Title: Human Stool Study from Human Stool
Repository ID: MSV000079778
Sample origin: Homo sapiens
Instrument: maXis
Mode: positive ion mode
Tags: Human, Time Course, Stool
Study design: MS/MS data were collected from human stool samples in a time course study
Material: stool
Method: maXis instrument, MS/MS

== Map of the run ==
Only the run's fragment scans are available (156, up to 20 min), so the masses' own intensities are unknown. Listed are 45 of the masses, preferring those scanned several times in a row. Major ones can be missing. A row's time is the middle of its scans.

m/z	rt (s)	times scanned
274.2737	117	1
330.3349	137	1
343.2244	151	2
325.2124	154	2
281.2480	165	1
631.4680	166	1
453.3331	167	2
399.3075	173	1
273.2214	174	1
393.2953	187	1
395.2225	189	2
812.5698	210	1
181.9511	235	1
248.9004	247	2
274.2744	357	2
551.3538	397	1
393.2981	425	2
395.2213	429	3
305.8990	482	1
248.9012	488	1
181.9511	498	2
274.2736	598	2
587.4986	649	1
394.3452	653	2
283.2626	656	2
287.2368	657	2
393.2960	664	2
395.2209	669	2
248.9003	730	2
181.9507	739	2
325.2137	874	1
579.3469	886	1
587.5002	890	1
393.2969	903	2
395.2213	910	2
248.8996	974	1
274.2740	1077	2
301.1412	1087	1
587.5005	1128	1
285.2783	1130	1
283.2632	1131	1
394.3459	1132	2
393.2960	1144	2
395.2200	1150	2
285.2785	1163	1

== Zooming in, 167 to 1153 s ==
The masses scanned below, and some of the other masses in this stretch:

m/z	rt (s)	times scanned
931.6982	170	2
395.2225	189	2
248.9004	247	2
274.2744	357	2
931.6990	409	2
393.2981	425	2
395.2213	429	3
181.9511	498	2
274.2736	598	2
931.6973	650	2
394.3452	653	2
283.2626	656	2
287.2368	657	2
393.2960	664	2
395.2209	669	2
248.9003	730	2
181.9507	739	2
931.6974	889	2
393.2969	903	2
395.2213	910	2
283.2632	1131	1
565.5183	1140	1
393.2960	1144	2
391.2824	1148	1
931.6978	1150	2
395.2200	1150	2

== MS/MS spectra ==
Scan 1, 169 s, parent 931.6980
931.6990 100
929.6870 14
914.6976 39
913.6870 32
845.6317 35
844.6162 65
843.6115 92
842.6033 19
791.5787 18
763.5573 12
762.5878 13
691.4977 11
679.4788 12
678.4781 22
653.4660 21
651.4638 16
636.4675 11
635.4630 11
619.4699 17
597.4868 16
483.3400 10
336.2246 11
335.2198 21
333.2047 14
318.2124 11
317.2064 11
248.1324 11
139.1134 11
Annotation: Best ion formula, uncertain: C57H96NaO8+.
Annotated peaks:
  931.6990 C57H96NaO8+ (precursor)
  913.6870 C57H94NaO7+ (loss of H2O)
  843.6115 C52H84NaO7+ (loss of C5H12O)
  483.3400 C29H48NaO4+
  317.2064 C18H30NaO3+
  139.1134 C9H15O+

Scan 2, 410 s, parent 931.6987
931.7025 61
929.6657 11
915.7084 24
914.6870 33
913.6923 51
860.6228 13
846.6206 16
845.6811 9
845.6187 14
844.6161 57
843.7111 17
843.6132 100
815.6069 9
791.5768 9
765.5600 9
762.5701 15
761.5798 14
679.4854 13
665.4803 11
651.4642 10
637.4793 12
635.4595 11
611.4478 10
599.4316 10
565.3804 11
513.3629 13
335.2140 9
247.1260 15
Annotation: Best ion formula, uncertain: C57H96NaO8+.
Annotated peaks:
  931.7025 C57H96NaO8+ (precursor)
  913.6923 C57H94NaO7+ (loss of H2O)
  843.6132 C52H84NaO7+ (loss of C5H12O)
  815.6069 C51H84NaO6+
  761.5798 C49H77O6+
  513.3629 C32H49O5+

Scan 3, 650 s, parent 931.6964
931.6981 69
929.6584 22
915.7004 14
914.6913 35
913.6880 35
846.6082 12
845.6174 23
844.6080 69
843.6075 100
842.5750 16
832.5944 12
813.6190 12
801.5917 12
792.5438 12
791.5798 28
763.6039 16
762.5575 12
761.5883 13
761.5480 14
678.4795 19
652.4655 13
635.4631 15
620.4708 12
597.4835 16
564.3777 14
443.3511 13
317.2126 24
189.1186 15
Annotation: Neutral losses: H2O to 913.6880.

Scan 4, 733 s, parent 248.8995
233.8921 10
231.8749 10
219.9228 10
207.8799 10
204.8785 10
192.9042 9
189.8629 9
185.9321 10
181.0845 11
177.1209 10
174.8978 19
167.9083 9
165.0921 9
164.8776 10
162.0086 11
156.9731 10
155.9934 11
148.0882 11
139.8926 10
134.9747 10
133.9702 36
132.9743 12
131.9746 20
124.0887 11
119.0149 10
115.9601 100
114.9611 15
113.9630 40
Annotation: Neutral losses: NH3 to 231.8749, C2H2O3 to 174.8978.

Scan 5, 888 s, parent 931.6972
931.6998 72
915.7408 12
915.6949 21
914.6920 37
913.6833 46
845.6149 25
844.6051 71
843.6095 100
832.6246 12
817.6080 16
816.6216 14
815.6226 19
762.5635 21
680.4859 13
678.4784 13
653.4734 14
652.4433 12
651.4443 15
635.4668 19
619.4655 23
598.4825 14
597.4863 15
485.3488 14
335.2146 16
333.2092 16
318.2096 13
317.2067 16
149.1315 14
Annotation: Best ion formula, uncertain: C57H96NaO8+.
Annotated peaks:
  931.6998 C57H96NaO8+ (precursor)
  913.6833 C57H94NaO7+ (loss of H2O)
  843.6095 C52H84NaO7+ (loss of C5H12O)
  333.2092 C20H29O4+
  317.2067 C18H30NaO3+

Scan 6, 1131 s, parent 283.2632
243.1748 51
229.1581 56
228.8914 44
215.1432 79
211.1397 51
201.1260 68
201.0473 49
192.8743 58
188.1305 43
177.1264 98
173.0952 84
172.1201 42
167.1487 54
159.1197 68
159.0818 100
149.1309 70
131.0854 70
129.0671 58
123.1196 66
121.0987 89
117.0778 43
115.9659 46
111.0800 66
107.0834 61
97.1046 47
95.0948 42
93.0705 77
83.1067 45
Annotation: Best ion formula, uncertain: C18H35O2+. A better scan would help confirm this. Much of the strong signal is not assigned to this ion.

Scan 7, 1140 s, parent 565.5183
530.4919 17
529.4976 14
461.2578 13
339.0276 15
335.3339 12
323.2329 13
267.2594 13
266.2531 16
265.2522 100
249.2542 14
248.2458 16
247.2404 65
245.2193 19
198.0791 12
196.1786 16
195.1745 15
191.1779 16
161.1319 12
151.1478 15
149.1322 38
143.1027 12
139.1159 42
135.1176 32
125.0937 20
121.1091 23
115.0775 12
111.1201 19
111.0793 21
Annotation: Ion formula C36H69O4+; adduct and structure open.

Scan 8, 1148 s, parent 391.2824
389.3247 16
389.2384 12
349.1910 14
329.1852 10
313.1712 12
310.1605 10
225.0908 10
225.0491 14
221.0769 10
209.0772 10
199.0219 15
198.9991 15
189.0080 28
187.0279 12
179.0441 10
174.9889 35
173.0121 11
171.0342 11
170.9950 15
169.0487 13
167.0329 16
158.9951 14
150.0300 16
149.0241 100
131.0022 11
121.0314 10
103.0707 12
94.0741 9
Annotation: Best ion formula, uncertain: C24H39O4+. Much of the strong signal is not assigned to this ion.

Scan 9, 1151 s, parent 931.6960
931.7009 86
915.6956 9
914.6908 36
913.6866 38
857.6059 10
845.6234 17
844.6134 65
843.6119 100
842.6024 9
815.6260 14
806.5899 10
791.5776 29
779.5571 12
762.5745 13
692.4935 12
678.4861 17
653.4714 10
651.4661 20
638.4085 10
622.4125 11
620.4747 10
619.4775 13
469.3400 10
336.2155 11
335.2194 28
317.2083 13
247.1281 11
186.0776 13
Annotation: Best ion formula, uncertain: C57H96NaO8+.
Annotated peaks:
  931.7009 C57H96NaO8+ (precursor)
  913.6866 C57H94NaO7+ (loss of H2O)
  843.6119 C52H84NaO7+ (loss of C5H12O)
  619.4775 C41H63O4+
  469.3400 C32H46NaO+
  247.1281 C13H20NaO3+

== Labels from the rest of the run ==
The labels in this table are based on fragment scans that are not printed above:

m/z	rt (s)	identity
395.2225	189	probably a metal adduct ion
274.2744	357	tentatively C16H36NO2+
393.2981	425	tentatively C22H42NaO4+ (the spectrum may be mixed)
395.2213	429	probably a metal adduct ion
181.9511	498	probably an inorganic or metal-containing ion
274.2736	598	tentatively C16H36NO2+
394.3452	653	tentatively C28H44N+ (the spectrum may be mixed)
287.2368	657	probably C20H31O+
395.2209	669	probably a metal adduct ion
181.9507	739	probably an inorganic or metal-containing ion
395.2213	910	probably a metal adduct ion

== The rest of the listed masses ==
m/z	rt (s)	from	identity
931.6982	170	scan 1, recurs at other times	tentatively C57H96NaO8+ (perhaps background, or a peak's tail)
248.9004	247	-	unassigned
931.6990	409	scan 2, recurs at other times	tentatively C57H96NaO8+ (perhaps background, or a peak's tail)
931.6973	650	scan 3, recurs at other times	unassigned (perhaps background, or a peak's tail)
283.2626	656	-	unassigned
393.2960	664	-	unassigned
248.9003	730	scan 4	unassigned
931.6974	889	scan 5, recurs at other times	tentatively C57H96NaO8+ (perhaps background, or a peak's tail)
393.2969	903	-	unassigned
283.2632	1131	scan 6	tentatively C18H35O2+ (the spectrum may be mixed)
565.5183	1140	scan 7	probably C36H69O4+
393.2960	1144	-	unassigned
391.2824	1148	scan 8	tentatively C24H39O4+ (the spectrum may be mixed)
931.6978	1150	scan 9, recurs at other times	tentatively C57H96NaO8+ (perhaps background, or a peak's tail)
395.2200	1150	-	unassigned